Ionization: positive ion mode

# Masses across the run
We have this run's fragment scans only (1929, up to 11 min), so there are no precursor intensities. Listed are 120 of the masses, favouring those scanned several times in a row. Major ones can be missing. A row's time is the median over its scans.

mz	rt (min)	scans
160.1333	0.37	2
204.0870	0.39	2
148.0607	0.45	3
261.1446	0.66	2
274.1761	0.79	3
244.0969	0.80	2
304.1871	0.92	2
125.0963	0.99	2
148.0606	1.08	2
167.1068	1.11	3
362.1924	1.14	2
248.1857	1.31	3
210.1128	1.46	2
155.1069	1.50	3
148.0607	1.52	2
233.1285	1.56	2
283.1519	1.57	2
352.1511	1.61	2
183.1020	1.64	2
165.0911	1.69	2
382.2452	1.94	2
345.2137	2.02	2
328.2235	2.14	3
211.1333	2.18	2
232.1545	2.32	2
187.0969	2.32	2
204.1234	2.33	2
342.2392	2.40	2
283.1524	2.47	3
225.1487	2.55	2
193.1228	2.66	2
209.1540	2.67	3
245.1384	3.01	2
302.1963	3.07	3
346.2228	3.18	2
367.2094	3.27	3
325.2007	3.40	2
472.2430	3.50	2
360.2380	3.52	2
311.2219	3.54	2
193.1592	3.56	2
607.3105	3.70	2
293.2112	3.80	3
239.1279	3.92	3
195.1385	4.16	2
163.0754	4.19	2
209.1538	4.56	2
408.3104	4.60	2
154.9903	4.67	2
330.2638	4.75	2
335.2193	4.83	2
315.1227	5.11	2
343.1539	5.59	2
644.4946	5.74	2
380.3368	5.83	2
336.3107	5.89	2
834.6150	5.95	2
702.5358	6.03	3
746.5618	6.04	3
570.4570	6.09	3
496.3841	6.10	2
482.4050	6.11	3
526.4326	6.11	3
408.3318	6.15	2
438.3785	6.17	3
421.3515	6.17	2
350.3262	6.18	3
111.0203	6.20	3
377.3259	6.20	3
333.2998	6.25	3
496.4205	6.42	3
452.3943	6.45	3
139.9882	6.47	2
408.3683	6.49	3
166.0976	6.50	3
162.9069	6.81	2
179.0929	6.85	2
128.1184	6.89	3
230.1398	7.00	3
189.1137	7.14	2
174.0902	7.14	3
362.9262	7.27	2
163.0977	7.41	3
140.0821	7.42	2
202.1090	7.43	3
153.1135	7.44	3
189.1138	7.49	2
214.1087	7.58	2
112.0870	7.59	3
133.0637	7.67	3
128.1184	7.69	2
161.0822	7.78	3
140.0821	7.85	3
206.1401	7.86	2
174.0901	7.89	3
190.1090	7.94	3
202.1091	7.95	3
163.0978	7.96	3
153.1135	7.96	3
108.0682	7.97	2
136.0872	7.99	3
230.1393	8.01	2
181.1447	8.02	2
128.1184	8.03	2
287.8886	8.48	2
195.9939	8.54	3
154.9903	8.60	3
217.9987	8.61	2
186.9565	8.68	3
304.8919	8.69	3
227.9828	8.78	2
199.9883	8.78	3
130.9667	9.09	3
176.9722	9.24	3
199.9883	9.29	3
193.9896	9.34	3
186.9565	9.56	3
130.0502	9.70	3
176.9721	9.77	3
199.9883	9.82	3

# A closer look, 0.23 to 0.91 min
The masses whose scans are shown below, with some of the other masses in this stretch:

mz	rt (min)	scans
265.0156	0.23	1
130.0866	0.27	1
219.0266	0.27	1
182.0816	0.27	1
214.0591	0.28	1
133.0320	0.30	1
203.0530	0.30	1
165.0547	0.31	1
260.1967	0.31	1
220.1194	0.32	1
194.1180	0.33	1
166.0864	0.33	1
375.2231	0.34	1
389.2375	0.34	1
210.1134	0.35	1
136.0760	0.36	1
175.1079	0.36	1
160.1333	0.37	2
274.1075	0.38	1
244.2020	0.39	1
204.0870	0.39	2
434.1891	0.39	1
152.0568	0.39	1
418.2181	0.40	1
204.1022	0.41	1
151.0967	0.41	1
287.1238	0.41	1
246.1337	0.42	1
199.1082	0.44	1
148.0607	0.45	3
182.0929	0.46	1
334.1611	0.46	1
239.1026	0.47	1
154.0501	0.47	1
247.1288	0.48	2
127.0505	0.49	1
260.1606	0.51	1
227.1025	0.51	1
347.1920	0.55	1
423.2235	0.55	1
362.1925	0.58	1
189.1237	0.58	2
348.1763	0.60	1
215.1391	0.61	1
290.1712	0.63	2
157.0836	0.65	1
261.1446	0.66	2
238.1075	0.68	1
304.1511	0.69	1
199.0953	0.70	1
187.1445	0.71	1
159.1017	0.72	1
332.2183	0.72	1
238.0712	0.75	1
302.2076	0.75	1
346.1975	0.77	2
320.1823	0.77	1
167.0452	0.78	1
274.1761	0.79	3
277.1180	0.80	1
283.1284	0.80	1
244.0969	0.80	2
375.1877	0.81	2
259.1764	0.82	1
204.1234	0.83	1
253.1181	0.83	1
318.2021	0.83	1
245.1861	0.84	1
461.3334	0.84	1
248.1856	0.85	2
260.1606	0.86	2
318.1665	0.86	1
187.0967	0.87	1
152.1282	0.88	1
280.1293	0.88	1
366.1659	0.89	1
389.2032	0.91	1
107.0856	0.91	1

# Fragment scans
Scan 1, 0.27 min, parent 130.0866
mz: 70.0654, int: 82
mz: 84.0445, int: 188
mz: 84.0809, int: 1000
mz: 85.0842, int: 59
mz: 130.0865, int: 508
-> Tentatively Pipecolic acid, O=C(O)C1CCCCN1 (C6H11NO2, [M+H]+). (p = 0.69).
Fragment ions: m/z 70.0654 C4H8N+ loss of C2H4O2; m/z 84.0445 C4H6NO+ loss of C2H6O; m/z 84.0809 C5H10N+ loss of CH2O2; m/z 130.0865 precursor
Possible structures for C6H11NO2 [M+H]+ (probability): Pipecolic acid, O=C(O)C1CCCCN1 (69%); other (31%)

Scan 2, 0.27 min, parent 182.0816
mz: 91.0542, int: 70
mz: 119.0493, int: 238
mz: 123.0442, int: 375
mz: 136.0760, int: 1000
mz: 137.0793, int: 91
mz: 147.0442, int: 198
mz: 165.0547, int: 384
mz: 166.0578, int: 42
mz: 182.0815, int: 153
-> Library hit: Tyrosine; C9H11NO3; [M+H]+; C(=O)(O)C(N)Cc1ccc(O)cc1.
Fragment ions: m/z 91.0542 C7H7+ loss of C2H5NO3; m/z 119.0493 C8H7O+ loss of CH5NO2; m/z 123.0442 C7H7O2+ loss of C2H5NO; m/z 136.0760 C8H10NO+ loss of CH2O2; m/z 147.0442 C9H7O2+ loss of H2O + NH3; m/z 165.0547 C9H9O3+ loss of NH3; m/z 182.0815 precursor

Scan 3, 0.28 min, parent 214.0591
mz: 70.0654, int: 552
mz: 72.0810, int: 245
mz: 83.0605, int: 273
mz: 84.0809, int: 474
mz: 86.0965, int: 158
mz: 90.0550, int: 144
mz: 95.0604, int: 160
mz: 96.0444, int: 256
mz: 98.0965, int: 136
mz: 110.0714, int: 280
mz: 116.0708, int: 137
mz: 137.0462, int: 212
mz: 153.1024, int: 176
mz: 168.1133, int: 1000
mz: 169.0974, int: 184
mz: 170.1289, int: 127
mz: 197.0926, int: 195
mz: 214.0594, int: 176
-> Tentative composition C6H13KN3O3+. (p = 0.78).
Fragment ions: m/z 70.0654 C4H8N+ loss of C2H5KN2O3; m/z 72.0810 C4H10N+ loss of C2H3KN2O3; m/z 83.0605 C4H7N2+ loss of C2H6KNO3; m/z 84.0809 C5H10N+ loss of CH3KN2O3; m/z 86.0965 C5H12N+ loss of CHKN2O3; m/z 90.0550 C3H8NO2+ loss of C3H5KN2O; m/z 95.0604 C5H7N2+; m/z 96.0444 C5H6NO+; m/z 98.0965 C6H12N+ loss of HKN2O3; m/z 110.0714 C5H8N3+; m/z 116.0708 C5H10NO2+ loss of CH3KN2O; m/z 214.0594 precursor
Possible structures for C6H13N3O3 [M+K]+ (probability): Citrulline, NC(=O)NCCCC(N)C(=O)O (34%); other (66%)

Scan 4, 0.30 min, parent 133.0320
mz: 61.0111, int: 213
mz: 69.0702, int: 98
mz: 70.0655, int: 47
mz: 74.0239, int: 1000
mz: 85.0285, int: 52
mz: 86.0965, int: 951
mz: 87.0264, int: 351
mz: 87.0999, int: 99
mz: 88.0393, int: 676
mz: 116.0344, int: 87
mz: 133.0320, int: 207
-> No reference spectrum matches. No confident formula. Neutral losses: CH2O2 to 87.0264. Small ions: 85.0285 C4H5O2+, 69.0702 C5H9+.

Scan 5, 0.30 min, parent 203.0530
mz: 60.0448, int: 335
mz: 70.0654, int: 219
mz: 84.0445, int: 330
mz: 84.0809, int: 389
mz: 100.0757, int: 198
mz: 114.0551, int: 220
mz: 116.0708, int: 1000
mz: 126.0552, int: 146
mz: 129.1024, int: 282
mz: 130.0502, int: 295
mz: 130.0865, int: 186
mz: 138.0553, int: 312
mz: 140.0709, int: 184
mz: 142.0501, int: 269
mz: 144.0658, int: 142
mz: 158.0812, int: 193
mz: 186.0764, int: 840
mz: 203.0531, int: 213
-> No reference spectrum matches. No confident formula. Small ions: 138.0553 C7H8NO2+, 130.0502 C5H8NO3+, 126.0552 C6H8NO2+, 84.0445 C4H6NO+, 60.0448 C2H6NO+. Often a marker: 84.0445 (glutamate or glutamine fragment); isomers are possible.

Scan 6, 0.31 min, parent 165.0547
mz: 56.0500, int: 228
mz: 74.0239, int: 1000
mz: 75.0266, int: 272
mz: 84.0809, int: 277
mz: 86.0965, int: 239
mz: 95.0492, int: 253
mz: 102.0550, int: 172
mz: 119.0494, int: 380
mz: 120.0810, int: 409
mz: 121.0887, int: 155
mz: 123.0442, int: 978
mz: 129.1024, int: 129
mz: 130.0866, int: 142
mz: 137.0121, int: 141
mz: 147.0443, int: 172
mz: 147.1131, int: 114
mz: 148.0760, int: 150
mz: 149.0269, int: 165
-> Elutes with scan 2, and the two masses fit one molecule, C9H11NO3, as [M+H]+ there and [M+H-NH3]+ here. Going by this scan only: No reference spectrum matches. No confident formula. Neutral losses: H2O to 147.0443, C2H2O to 123.0442, CH2O2 to 119.0494. Small ions: 130.0866 C6H12NO2+, 123.0442 C7H7O2+, 102.0550 C4H8NO2+, 86.0965 C5H12N+, 56.0500 C3H6N+. Often a marker: 86.0965 (leucine or isoleucine immonium); isomers are possible.

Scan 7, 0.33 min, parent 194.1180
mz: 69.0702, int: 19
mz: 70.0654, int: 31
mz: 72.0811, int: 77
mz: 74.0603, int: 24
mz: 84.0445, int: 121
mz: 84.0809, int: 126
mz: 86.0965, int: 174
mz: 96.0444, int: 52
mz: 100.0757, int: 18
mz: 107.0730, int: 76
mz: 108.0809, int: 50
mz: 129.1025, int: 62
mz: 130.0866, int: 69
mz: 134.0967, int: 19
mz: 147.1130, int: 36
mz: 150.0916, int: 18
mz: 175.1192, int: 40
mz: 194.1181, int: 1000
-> Ion C11H16NO2+, likely [M+H]+ of C11H15NO2; structure open. (p = 0.76).
Fragment ions: m/z 69.0702 C5H9+ loss of C6H7NO2; m/z 70.0654 C4H8N+ loss of C7H8O2; m/z 72.0811 C4H10N+ loss of C7H6O2; m/z 74.0603 C3H8NO+ loss of C8H8O; m/z 84.0445 C4H6NO+ loss of C7H10O; m/z 84.0809 C5H10N+ loss of C6H6O2; m/z 86.0965 C5H12N+ loss of C6H4O2; m/z 96.0444 C5H6NO+ loss of C6H10O; m/z 100.0757 C5H10NO+ loss of C6H6O; m/z 107.0730 C7H9N+•; m/z 108.0809 C7H10N+ loss of C4H6O2; m/z 130.0866 C6H12NO2+ loss of C5H4; m/z 134.0967 C9H12N+ loss of C2H4O2; m/z 150.0916 C9H12NO+ loss of C2H4O; m/z 194.1181 precursor

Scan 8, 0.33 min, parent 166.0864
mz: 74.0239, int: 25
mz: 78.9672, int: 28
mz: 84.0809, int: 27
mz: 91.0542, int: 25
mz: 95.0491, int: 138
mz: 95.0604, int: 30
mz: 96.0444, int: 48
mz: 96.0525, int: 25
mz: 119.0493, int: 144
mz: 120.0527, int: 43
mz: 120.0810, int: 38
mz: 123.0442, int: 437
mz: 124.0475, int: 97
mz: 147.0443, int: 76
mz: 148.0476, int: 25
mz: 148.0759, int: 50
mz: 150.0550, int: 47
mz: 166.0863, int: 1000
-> Ion C9H12NO2+, likely [M+H]+ of C9H11NO2; structure open. (p = 0.80).
Fragment ions: m/z 74.0239 C2H4NO2+ loss of C7H8; m/z 84.0809 C5H10N+ loss of C4H2O2; m/z 91.0542 C7H7+ loss of C2H5NO2; m/z 95.0491 C6H7O+ loss of C3H5NO; m/z 96.0444 C5H6NO+ loss of C4H6O; m/z 119.0493 C8H7O+ loss of CH5NO; m/z 120.0810 C8H10N+ loss of CH2O2; m/z 123.0442 C7H7O2+ loss of C2H5N; m/z 148.0759 C9H10NO+ loss of H2O; m/z 150.0550 C8H8NO2+ loss of CH4; m/z 166.0863 precursor

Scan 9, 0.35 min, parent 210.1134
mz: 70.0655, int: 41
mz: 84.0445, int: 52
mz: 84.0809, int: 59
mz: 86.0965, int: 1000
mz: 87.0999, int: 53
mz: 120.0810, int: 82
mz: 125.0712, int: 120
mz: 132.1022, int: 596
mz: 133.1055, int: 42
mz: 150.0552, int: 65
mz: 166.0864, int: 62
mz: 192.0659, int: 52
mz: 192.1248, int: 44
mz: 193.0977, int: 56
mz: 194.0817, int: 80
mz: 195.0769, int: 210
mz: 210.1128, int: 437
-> Ion formula C11H16NO3+; adduct and structure open. This scan alone may not settle the call. (p = 0.95).
Fragment ions: m/z 70.0655 C4H8N+ loss of C7H8O3; m/z 84.0445 C4H6NO+ loss of C7H10O2; m/z 84.0809 C5H10N+ loss of C6H6O3; m/z 86.0965 C5H12N+ loss of C6H4O3; m/z 120.0810 C8H10N+ loss of C3H6O3; m/z 150.0552 C8H8NO2+ loss of C3H8O; m/z 166.0864 C9H12NO2+ loss of C2H4O; m/z 194.0817 C10H12NO3+ loss of CH4; m/z 210.1128 precursor

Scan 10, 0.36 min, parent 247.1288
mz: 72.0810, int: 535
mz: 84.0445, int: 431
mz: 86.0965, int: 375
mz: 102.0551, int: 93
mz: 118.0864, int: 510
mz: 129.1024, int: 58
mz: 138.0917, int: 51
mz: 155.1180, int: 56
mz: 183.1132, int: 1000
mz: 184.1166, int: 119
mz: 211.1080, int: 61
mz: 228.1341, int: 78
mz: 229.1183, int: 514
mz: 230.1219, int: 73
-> Tentatively H-glu-val-oh, CC(C)C(NC(=O)C(N)CCC(=O)O)C(=O)O or a related isomer (C10H18N2O5, [M+H]+). (p = 0.64).
Fragment ions: m/z 72.0810 C4H10N+ loss of C6H9NO5; m/z 84.0445 C4H6NO+ loss of C6H13NO4; m/z 86.0965 C5H12N+ loss of C5H7NO5; m/z 102.0551 C4H8NO2+ loss of C6H11NO3; m/z 118.0864 C5H12NO2+ loss of C5H7NO3; m/z 129.1024 C6H13N2O+ loss of C4H6O4; m/z 138.0917 C8H12NO+ loss of C2H7NO4; m/z 155.1180 C8H15N2O+ loss of C2H4O4; m/z 183.1132 C9H15N2O2+ loss of CH2O2 + H2O; m/z 211.1080 C10H15N2O3+ loss of 2 H2O; m/z 229.1183 C10H17N2O4+ loss of H2O

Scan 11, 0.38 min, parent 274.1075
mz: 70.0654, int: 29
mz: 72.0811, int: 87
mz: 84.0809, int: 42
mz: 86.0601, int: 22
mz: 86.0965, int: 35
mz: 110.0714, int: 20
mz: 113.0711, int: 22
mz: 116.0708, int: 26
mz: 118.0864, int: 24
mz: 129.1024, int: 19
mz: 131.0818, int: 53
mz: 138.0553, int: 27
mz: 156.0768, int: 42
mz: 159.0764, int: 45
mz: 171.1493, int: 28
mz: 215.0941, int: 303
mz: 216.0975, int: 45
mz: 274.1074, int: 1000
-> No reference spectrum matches. No confident formula. Small ions: 156.0768 C6H10N3O2+, 138.0553 C7H8NO2+, 131.0818 C5H11N2O2+, 129.1024 C6H13N2O+, 118.0864 C5H12NO2+, 116.0708 C5H10NO2+, 113.0711 C5H9N2O+, 110.0714 C5H8N3+, 86.0965 C5H12N+, 86.0601 C4H8NO+, 84.0809 C5H10N+, 72.0811 C4H10N+, 70.0654 C4H8N+.

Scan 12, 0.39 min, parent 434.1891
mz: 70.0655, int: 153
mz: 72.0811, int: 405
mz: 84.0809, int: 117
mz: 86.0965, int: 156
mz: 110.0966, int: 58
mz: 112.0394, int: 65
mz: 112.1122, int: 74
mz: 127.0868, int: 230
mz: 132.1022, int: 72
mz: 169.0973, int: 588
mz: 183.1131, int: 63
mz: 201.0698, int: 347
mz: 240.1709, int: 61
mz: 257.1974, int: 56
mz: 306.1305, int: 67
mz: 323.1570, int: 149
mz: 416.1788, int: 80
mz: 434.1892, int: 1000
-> Ion C17H32N5O4S2+, likely [M+H]+ of C17H31N5O4S2; structure open. (p = 0.85). Class: Carboxylic acids and derivatives.
Fragment ions: m/z 70.0655 C4H8N+; m/z 72.0811 C4H10N+; m/z 84.0809 C5H10N+; m/z 86.0965 C5H12N+; m/z 110.0966 C7H12N+; m/z 112.0394 C5H6NO2+; m/z 112.1122 C7H14N+; m/z 127.0868 C6H11N2O+; m/z 132.1022 C6H14NO2+; m/z 169.0973 C8H13N2O2+; m/z 183.1131 C9H15N2O2+; m/z 240.1709 C12H22N3O2+ loss of C5H10N2O2S2; m/z 257.1974 C12H25N4O2+ loss of C5H7NO2S2; m/z 306.1305 C12H24N3O2S2+ loss of C5H8N2O2; m/z 323.1570 C12H27N4O2S2+ loss of C5H5NO2; m/z 416.1788 C17H30N5O3S2+ loss of H2O; m/z 434.1892 precursor

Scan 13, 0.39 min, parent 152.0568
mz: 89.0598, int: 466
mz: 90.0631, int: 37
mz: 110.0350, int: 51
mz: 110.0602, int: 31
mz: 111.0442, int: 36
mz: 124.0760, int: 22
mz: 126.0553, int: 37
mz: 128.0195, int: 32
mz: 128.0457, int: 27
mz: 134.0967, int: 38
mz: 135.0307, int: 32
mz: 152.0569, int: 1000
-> Ion formula C5H6N5O+; adduct and structure open.

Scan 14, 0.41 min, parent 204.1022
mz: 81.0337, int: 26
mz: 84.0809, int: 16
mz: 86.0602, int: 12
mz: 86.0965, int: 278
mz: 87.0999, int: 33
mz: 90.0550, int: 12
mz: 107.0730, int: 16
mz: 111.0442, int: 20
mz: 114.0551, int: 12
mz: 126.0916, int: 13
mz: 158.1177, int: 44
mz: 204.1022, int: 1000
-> Tentative composition C12H14NO2+.

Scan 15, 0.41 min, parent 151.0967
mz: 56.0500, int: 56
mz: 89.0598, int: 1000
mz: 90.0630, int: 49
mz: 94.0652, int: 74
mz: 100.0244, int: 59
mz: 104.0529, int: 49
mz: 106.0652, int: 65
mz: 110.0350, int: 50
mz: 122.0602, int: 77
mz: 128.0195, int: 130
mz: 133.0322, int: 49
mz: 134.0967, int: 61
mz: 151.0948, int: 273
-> [M+H]+ of C6H14O4, probably Triethylene glycol, OCCOCCOCCO. (p = 0.73).
Fragment ions: m/z 89.0598 C4H9O2+ from *CCOCCO; m/z 151.0948 precursor
Possible structures for C6H14O4 [M+H]+ (probability): Triethylene glycol, OCCOCCOCCO (73%); other (27%)

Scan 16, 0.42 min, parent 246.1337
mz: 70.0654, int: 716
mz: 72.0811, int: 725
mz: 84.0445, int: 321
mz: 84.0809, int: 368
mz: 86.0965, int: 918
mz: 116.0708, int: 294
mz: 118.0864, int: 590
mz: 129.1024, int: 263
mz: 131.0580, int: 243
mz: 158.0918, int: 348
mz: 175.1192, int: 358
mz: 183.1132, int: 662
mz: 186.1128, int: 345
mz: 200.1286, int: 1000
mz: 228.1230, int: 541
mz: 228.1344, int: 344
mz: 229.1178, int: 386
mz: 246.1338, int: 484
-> Ion C11H20NO5+, likely [M+H]+ of C11H19NO5; structure open. (p = 0.80). Class: Carboxylic acids and derivatives.
Fragment ions: m/z 70.0654 C4H8N+ loss of C7H12O5; m/z 72.0811 C4H10N+ loss of C7H10O5; m/z 84.0445 C4H6NO+ loss of C7H14O4; m/z 84.0809 C5H10N+ loss of C6H10O5; m/z 86.0965 C5H12N+ loss of C6H8O5; m/z 116.0708 C5H10NO2+ loss of C6H10O3; m/z 118.0864 C5H12NO2+ loss of C6H8O3; m/z 186.1128 C9H16NO3+ loss of C2H4O2; m/z 200.1286 C10H18NO3+ loss of CH2O2; m/z 228.1230 C11H18NO4+ loss of H2O; m/z 246.1338 precursor

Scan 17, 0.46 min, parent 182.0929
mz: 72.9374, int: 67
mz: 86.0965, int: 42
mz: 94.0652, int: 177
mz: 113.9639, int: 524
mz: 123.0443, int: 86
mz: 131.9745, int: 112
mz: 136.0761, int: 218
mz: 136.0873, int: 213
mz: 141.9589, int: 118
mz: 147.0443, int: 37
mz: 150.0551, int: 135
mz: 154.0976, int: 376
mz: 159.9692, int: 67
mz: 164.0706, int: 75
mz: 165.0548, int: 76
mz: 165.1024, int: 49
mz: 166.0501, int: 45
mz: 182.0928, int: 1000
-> Tentative composition C8H12N3O2+. The call may need more than this one scan.

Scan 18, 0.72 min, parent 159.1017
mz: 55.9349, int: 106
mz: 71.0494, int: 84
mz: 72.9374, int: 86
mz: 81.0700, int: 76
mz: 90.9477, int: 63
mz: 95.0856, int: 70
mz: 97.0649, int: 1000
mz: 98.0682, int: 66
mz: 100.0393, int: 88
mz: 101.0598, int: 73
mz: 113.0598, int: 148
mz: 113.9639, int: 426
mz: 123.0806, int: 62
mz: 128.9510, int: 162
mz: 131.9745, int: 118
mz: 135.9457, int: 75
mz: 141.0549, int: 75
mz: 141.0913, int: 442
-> Ion C8H15O3+, likely [M+H]+ of C8H14O3; structure open. (p = 0.92).
Fragment ions: m/z 71.0494 C4H7O+ loss of C4H8O2; m/z 81.0700 C6H9+ loss of C2H6O3; m/z 95.0856 C7H11+ loss of CH2O2 + H2O; m/z 97.0649 C6H9O+ loss of C2H6O2; m/z 101.0598 C5H9O2+ loss of C3H6O; m/z 113.0598 C6H9O2+ loss of C2H6O; m/z 123.0806 C8H11O+ loss of 2 H2O; m/z 141.0913 C8H13O2+ loss of H2O

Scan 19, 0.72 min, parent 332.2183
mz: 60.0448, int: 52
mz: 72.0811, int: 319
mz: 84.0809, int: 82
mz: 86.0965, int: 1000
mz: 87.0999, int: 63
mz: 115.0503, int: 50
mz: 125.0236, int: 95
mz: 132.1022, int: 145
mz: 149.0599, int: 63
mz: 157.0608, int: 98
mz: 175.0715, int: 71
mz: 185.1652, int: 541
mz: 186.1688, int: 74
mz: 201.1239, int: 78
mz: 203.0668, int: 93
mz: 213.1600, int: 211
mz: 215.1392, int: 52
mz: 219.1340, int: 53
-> Ion C15H30N3O5+, likely [M+H]+ of C15H29N3O5; structure open. (p = 0.96).
Fragment ions: m/z 60.0448 C2H6NO+; m/z 72.0811 C4H10N+; m/z 84.0809 C5H10N+; m/z 86.0965 C5H12N+; m/z 115.0503 C4H7N2O2+; m/z 125.0236 C6H5O3+; m/z 132.1022 C6H14NO2+; m/z 149.0599 C9H9O2+; m/z 157.0608 C6H9N2O3+ loss of C9H21NO2; m/z 175.0715 C6H11N2O4+ loss of C9H19NO; m/z 185.1652 C10H21N2O+ loss of C5H9NO4; m/z 201.1239 C9H17N2O3+ loss of C6H13NO2; m/z 203.0668 C7H11N2O5+ loss of C8H19N; m/z 213.1600 C11H21N2O2+ loss of C4H9NO3; m/z 215.1392 C10H19N2O3+ loss of C5H11NO2; m/z 219.1340 C9H19N2O4+ loss of C6H11NO

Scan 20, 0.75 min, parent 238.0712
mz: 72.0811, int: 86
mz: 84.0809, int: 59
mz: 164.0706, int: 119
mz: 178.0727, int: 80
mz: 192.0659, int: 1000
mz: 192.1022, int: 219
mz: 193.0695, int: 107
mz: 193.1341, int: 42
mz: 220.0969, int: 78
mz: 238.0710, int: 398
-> Ion C11H12NO5+, likely [M+H]+ of C11H11NO5; structure open. (p = 0.94).
Fragment ions: m/z 164.0706 C9H10NO2+ loss of C2H2O3; m/z 192.0659 C10H10NO3+ loss of CH2O2; m/z 238.0710 precursor

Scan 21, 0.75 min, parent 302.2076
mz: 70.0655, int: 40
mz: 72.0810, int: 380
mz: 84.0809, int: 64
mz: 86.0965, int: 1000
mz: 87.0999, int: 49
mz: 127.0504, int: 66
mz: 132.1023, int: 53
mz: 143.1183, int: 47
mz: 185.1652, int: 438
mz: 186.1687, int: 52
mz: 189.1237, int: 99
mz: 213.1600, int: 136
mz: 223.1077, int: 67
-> Ion C14H28N3O4+, likely [M+H]+ of C14H27N3O4; structure open. (p = 0.97).
Fragment ions: m/z 70.0655 C4H8N+; m/z 72.0810 C4H10N+; m/z 84.0809 C5H10N+; m/z 86.0965 C5H12N+; m/z 127.0504 C5H7N2O2+ loss of C9H21NO2; m/z 132.1023 C6H14NO2+ loss of C8H14N2O2; m/z 143.1183 C7H15N2O+ loss of C7H13NO3; m/z 185.1652 C10H21N2O+ loss of C4H7NO3; m/z 189.1237 C8H17N2O3+ loss of C6H11NO; m/z 213.1600 C11H21N2O2+ loss of C3H7NO2
Possible structures for C14H27N3O4 [M+H]+ (probability): Ile-Val-Ala, CCC(C)C(N)C(=O)NC(C(=O)NC(C)C(=O)O)C(C)C (6%); Val-Ile-Ala, CCC(C)C(NC(=O)C(N)C(C)C)C(=O)NC(C)C(=O)O (4%); other (90%)

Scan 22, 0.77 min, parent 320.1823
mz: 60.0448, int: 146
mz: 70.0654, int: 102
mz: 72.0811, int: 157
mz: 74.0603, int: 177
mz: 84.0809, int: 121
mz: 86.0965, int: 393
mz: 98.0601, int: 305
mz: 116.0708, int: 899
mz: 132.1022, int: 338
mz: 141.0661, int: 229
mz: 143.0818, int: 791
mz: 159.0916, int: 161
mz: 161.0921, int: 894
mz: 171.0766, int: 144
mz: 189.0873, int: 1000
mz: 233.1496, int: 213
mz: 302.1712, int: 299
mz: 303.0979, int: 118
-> Ion C13H26N3O6+, likely [M+H]+ of C13H25N3O6; structure open. (p = 0.97).
Fragment ions: m/z 60.0448 C2H6NO+; m/z 70.0654 C4H8N+; m/z 72.0811 C4H10N+; m/z 74.0603 C3H8NO+; m/z 84.0809 C5H10N+; m/z 86.0965 C5H12N+; m/z 98.0601 C5H8NO+; m/z 116.0708 C5H10NO2+; m/z 132.1022 C6H14NO2+ loss of C7H12N2O4; m/z 141.0661 C6H9N2O2+ loss of C7H17NO4; m/z 143.0818 C6H11N2O2+ loss of C7H15NO4; m/z 159.0916 C10H11N2+; m/z 161.0921 C6H13N2O3+ loss of C7H13NO3; m/z 171.0766 C7H11N2O3+ loss of C6H15NO3; m/z 189.0873 C7H13N2O4+ loss of C6H13NO2; m/z 233.1496 C10H21N2O4+ loss of C3H5NO2; m/z 302.1712 C13H24N3O5+ loss of H2O
Possible structures for C13H25N3O6 [M+H]+ (probability): Ser-Thr-Ile, CCC(C)C(NC(=O)C(NC(=O)C(N)CO)C(C)O)C(=O)O (11%); Ser-Thr-Leu, CC(C)CC(NC(=O)C(NC(=O)C(N)CO)C(C)O)C(=O)O (9%); other (80%)

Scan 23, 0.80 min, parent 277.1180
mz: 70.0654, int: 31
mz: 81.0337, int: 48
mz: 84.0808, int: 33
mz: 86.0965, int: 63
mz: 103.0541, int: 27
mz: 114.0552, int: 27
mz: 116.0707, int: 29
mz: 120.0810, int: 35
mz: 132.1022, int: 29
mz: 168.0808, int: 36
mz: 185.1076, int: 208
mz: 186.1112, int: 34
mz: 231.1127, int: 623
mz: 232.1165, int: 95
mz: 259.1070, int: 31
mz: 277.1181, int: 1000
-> Ion C14H17N2O4+, likely [M+H]+ of C14H16N2O4; structure open. (p = 0.94). Class: Carboxylic acids and derivatives.
Fragment ions: m/z 70.0654 C4H8N+; m/z 81.0337 C5H5O+ loss of C9H12N2O3; m/z 84.0808 C5H10N+ loss of C9H7NO4; m/z 86.0965 C5H12N+ loss of C9H5NO4; m/z 103.0541 C8H7+ loss of C6H10N2O4; m/z 114.0552 C5H8NO2+ loss of C9H9NO2; m/z 116.0707 C5H10NO2+ loss of C9H7NO2; m/z 120.0810 C8H10N+ loss of C6H7NO4; m/z 168.0808 C12H10N+ loss of C2H7NO4; m/z 185.1076 C12H13N2+ loss of C2H4O4; m/z 231.1127 C13H15N2O2+ loss of CH2O2; m/z 259.1070 C14H15N2O3+ loss of H2O; m/z 277.1181 precursor

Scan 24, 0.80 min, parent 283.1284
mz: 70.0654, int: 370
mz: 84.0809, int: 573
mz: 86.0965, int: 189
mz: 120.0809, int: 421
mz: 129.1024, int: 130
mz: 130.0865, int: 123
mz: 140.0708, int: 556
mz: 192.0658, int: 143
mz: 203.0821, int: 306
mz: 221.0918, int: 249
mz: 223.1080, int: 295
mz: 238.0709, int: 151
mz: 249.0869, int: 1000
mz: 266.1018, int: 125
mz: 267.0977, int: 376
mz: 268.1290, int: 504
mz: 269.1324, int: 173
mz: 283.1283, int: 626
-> Ion formula C13H19N2O5+; adduct and structure open. (p = 1.00).
Fragment ions: m/z 70.0654 C4H8N+; m/z 84.0809 C5H10N+ loss of C8H9NO5; m/z 86.0965 C5H12N+ loss of C8H7NO5; m/z 120.0809 C8H10N+ loss of C5H9NO5; m/z 129.1024 C6H13N2O+ loss of C7H6O4; m/z 130.0865 C6H12NO2+ loss of C7H7NO3; m/z 140.0708 C7H10NO2+ loss of C6H9NO3; m/z 192.0658 C10H10NO3+ loss of C3H9NO2; m/z 203.0821 C11H11N2O2+; m/z 221.0918 C11H13N2O3+ loss of C2H6O2; m/z 223.1080 C11H15N2O3+ loss of C2H4O2; m/z 238.0709 C11H12NO5+ loss of C2H7N; m/z 249.0869 C12H13N2O4+; m/z 266.1018 C13H16NO5+ loss of NH3; m/z 267.0977 C12H15N2O5+ loss of CH4; m/z 283.1283 precursor

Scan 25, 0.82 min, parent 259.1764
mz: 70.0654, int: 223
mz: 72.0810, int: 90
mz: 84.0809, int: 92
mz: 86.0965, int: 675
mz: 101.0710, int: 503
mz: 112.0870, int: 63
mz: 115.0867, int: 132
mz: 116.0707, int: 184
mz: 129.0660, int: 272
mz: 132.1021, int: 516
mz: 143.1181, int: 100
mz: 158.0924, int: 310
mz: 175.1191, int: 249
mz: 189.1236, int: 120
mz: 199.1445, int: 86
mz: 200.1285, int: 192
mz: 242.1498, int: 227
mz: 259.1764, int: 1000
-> Ion C11H23N4O3+, likely [M+H]+ of C11H22N4O3; structure open. (p = 0.94).
Fragment ions: m/z 70.0654 C4H8N+ loss of C7H15N3O3; m/z 72.0810 C4H10N+ loss of C7H13N3O3; m/z 84.0809 C5H10N+ loss of C6H13N3O3; m/z 86.0965 C5H12N+ loss of C6H11N3O3; m/z 101.0710 C4H9N2O+ loss of C7H14N2O2; m/z 112.0870 C5H10N3+ loss of C6H13NO3; m/z 115.0867 C5H11N2O+ loss of C6H12N2O2; m/z 116.0707 C5H10NO2+ loss of C6H13N3O; m/z 129.0660 C5H9N2O2+ loss of C6H14N2O; m/z 132.1021 C6H14NO2+ loss of C5H9N3O; m/z 143.1181 C7H15N2O+ loss of C4H8N2O2; m/z 158.0924 C6H12N3O2+ loss of C5H11NO; m/z 175.1191 C6H15N4O2+ loss of C5H8O; m/z 189.1236 C8H17N2O3+ loss of C3H6N2; m/z 199.1445 C10H19N2O2+ loss of CH4N2O; m/z 200.1285 C10H18NO3+ loss of CH5N3; m/z 242.1498 C11H20N3O3+ loss of NH3; m/z 259.1764 precursor

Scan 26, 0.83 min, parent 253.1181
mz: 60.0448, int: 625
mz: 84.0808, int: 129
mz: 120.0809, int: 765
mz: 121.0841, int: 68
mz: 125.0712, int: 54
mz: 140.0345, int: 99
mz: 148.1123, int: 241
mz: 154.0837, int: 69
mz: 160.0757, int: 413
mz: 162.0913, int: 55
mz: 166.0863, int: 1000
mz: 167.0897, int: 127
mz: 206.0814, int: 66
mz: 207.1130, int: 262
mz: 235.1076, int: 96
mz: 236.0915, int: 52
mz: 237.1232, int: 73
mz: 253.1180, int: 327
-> Level 3: C12H16N2O4 | [M+H]+ | Ser-phe or isomer | NC(CO)C(=O)NC(Cc1ccccc1)C(=O)O.
Fragment ions: m/z 60.0448 C2H6NO+ loss of C10H11NO3; m/z 84.0808 C5H10N+ loss of C7H7NO4; m/z 120.0809 C8H10N+ loss of C4H7NO4; m/z 162.0913 C10H12NO+ loss of C2H5NO3; m/z 166.0863 C9H12NO2+ loss of C3H5NO2; m/z 207.1130 C11H15N2O2+ loss of CH2O2; m/z 235.1076 C12H15N2O3+ loss of H2O; m/z 253.1180 precursor

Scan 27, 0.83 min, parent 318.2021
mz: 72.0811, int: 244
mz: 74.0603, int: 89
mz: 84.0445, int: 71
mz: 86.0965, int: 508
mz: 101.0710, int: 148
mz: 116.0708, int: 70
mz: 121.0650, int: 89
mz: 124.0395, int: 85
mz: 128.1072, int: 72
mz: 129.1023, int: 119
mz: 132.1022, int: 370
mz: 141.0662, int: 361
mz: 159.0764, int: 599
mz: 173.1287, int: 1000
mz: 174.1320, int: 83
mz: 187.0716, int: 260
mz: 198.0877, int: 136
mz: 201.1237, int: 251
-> Ion C14H28N3O5+, likely [M+H]+ of C14H27N3O5; structure open. (p = 0.97). Class: Polypeptides.
Fragment ions: m/z 72.0811 C4H10N+; m/z 74.0603 C3H8NO+; m/z 84.0445 C4H6NO+; m/z 86.0965 C5H12N+; m/z 101.0710 C4H9N2O+; m/z 116.0708 C5H10NO2+; m/z 121.0650 C8H9O+; m/z 124.0395 C6H6NO2+; m/z 128.1072 C7H14NO+ loss of C7H14N2O4; m/z 129.1023 C6H13N2O+ loss of C8H15NO4; m/z 132.1022 C6H14NO2+ loss of C8H14N2O3; m/z 141.0662 C6H9N2O2+ loss of C8H19NO3; m/z 159.0764 C6H11N2O3+ loss of C8H17NO2; m/z 173.1287 C8H17N2O2+ loss of C6H11NO3; m/z 187.0716 C7H11N2O4+ loss of C7H17NO; m/z 201.1237 C9H17N2O3+ loss of C5H11NO2
Possible structures for C14H27N3O5 [M+H]+ (probability): Thr-Val-Val, CC(C)C(NC(=O)C(NC(=O)C(N)C(C)O)C(C)C)C(=O)O (15%); Ser-Leu-Val, CC(C)CC(NC(=O)C(N)CO)C(=O)NC(C(=O)O)C(C)C (3%); other (82%)

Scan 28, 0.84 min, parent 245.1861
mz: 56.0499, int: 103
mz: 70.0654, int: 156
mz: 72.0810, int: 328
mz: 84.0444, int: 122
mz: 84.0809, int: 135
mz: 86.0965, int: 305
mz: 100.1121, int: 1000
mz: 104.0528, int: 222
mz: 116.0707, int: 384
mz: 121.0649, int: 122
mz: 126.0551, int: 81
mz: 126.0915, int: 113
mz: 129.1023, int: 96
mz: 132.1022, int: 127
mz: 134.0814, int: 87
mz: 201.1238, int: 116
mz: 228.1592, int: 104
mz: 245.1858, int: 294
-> Ion C12H25N2O3+, likely [M+H]+ of C12H24N2O3; structure open. (p = 0.95). Class: Carboxylic acids and derivatives.
Fragment ions: m/z 56.0499 C3H6N+ loss of C9H19NO3; m/z 70.0654 C4H8N+ loss of C8H17NO3; m/z 72.0810 C4H10N+ loss of C8H15NO3; m/z 84.0444 C4H6NO+ loss of C8H19NO2; m/z 84.0809 C5H10N+ loss of C7H15NO3; m/z 86.0965 C5H12N+ loss of C7H13NO3; m/z 100.1121 C6H14N+ loss of C6H11NO3; m/z 116.0707 C5H10NO2+ loss of C7H15NO; m/z 121.0649 C8H9O+; m/z 126.0551 C6H8NO2+; m/z 126.0915 C7H12NO+ loss of C5H13NO2; m/z 129.1023 C6H13N2O+ loss of C6H12O2; m/z 132.1022 C6H14NO2+ loss of C6H11NO; m/z 134.0814 C5H12NO3+ loss of C7H13N; m/z 201.1238 C9H17N2O3+ loss of C3H8; m/z 228.1592 C12H22NO3+ loss of NH3; m/z 245.1858 precursor

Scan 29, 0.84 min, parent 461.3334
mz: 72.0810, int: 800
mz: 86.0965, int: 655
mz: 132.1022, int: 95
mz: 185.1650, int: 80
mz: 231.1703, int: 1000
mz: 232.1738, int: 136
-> Ion formula C22H45N4O6+; adduct and structure open. (p = 0.98).
Fragment ions: m/z 72.0810 C4H10N+; m/z 86.0965 C5H12N+; m/z 132.1022 C6H14NO2+; m/z 185.1650 C10H21N2O+; m/z 231.1703 C11H23N2O3+

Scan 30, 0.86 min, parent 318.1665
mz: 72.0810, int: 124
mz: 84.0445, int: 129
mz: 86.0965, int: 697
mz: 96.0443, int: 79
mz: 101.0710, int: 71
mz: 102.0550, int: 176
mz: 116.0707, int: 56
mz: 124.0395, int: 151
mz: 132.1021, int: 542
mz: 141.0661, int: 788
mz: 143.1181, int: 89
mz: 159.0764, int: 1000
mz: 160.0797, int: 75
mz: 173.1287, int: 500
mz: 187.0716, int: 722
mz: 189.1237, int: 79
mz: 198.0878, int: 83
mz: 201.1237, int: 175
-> Ion C13H24N3O6+, likely [M+H]+ of C13H23N3O6; structure open. (p = 0.98).
Fragment ions: m/z 72.0810 C4H10N+; m/z 84.0445 C4H6NO+; m/z 86.0965 C5H12N+; m/z 96.0443 C5H6NO+; m/z 101.0710 C4H9N2O+; m/z 102.0550 C4H8NO2+; m/z 116.0707 C5H10NO2+; m/z 124.0395 C6H6NO2+ loss of C7H18N2O4; m/z 132.1021 C6H14NO2+ loss of C7H10N2O4; m/z 141.0661 C6H9N2O2+ loss of C7H15NO4; m/z 143.1181 C7H15N2O+ loss of C6H9NO5; m/z 159.0764 C6H11N2O3+ loss of C7H13NO3; m/z 173.1287 C8H17N2O2+ loss of C5H7NO4; m/z 187.0716 C7H11N2O4+ loss of C6H13NO2; m/z 189.1237 C8H17N2O3+ loss of C5H7NO3; m/z 198.0878 C8H12N3O3+ loss of C5H12O3; m/z 201.1237 C9H17N2O3+ loss of C4H7NO3

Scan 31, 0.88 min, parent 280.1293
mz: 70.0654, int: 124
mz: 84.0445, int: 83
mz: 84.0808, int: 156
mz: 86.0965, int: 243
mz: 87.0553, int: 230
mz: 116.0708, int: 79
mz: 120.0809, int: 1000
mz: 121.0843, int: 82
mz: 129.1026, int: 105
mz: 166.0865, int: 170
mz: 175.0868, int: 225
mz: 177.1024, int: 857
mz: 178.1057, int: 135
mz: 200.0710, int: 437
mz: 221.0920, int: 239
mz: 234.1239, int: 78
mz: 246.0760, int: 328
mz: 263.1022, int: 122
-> Tentative: asparaginyl-phenylalanine (C13H17N3O4, [M+H]+), NC(=O)CC(N)C(=O)NC(Cc1ccccc1)C(=O)O, or a close isomer.
Fragment ions: m/z 70.0654 C4H8N+; m/z 84.0808 C5H10N+ loss of C8H8N2O4; m/z 86.0965 C5H12N+ loss of C8H6N2O4; m/z 87.0553 C3H7N2O+ loss of C10H11NO3; m/z 120.0809 C8H10N+ loss of C5H8N2O4; m/z 166.0865 C9H12NO2+ loss of C4H6N2O2; m/z 175.0868 C10H11N2O+ loss of C3H7NO3; m/z 177.1024 C10H13N2O+ loss of C3H5NO3; m/z 200.0710 C12H10NO2+; m/z 221.0920 C11H13N2O3+ loss of C2H5NO; m/z 234.1239 C12H16N3O2+ loss of CH2O2; m/z 263.1022 C13H15N2O4+ loss of NH3

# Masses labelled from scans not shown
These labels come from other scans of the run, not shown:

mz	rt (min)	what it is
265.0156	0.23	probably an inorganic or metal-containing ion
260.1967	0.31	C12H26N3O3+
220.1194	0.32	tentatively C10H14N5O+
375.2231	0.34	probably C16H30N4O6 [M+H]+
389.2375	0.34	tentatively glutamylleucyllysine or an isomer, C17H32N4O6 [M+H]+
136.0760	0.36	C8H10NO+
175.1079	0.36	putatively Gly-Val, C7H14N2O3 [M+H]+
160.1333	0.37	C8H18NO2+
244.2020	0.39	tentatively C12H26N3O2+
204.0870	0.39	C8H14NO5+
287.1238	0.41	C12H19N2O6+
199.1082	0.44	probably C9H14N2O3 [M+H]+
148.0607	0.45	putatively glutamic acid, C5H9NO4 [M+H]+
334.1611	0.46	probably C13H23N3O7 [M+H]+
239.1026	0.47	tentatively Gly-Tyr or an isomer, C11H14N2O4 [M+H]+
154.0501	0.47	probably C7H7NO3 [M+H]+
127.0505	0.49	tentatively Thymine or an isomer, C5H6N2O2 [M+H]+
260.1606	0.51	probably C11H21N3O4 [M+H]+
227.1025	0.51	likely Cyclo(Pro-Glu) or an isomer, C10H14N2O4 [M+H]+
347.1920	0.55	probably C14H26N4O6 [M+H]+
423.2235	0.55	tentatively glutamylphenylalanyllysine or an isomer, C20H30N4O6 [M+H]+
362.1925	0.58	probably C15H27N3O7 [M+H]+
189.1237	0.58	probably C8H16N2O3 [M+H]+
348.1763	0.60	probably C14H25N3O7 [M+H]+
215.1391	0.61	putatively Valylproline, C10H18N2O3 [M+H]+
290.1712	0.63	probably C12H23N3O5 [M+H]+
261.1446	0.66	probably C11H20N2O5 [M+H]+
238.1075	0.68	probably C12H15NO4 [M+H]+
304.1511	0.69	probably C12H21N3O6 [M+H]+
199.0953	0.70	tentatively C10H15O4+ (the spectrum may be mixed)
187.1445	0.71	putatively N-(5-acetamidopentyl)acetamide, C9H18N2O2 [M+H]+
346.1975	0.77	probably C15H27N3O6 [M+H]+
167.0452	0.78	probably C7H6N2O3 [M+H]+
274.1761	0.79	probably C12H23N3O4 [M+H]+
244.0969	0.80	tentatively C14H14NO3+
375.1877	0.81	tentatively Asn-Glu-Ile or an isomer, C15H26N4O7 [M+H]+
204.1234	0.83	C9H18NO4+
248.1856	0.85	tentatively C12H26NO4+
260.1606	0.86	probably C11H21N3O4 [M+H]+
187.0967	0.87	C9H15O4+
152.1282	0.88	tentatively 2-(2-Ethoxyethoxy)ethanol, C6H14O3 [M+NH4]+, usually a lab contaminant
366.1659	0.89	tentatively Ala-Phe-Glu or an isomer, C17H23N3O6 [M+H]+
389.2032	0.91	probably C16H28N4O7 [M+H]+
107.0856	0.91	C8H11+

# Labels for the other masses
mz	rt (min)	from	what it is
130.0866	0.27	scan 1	tentatively Pipecolic acid, C6H11NO2 [M+H]+
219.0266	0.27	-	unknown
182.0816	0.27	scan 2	putatively Tyrosine, C9H11NO3 [M+H]+
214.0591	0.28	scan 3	tentatively C6H13KN3O3+
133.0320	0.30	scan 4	unknown
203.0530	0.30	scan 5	unknown
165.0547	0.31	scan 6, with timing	probably [M+H-NH3]+ of the molecule that gives 182.0816 (putatively Tyrosine)
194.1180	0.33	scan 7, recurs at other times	probably C11H15NO2 [M+H]+ (perhaps background, or a peak's tail)
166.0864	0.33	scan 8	probably C9H11NO2 [M+H]+
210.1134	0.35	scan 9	probably C11H16NO3+
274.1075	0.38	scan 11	unknown
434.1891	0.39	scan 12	probably C17H31N5O4S2 [M+H]+
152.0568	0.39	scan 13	probably C5H6N5O+
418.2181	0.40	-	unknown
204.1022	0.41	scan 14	tentatively C12H14NO2+
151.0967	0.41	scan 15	likely Triethylene glycol, C6H14O4 [M+H]+, usually a lab contaminant
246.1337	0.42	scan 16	probably C11H19NO5 [M+H]+
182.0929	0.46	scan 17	tentatively C8H12N3O2+
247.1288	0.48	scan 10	tentatively H-glu-val-oh or an isomer, C10H18N2O5 [M+H]+
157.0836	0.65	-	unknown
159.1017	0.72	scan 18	probably C8H14O3 [M+H]+
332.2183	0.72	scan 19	probably C15H29N3O5 [M+H]+
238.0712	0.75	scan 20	probably C11H11NO5 [M+H]+
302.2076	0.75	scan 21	probably C14H27N3O4 [M+H]+
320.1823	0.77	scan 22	probably C13H25N3O6 [M+H]+
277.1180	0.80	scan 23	probably C14H16N2O4 [M+H]+
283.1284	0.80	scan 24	C13H19N2O5+
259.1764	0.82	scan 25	probably C11H22N4O3 [M+H]+
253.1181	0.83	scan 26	tentatively Ser-phe or an isomer, C12H16N2O4 [M+H]+
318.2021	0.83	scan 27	probably C14H27N3O5 [M+H]+
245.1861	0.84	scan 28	probably C12H24N2O3 [M+H]+
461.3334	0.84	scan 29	C22H45N4O6+
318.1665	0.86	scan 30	probably C13H23N3O6 [M+H]+
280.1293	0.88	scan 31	tentatively asparaginyl-phenylalanine or an isomer, C13H17N3O4 [M+H]+

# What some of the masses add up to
- At 0.27 min, 2 masses probably come from one molecule, putatively Tyrosine (C9H11NO3): 182.0816 [M+H]+ and 165.0547 [M+H-NH3]+.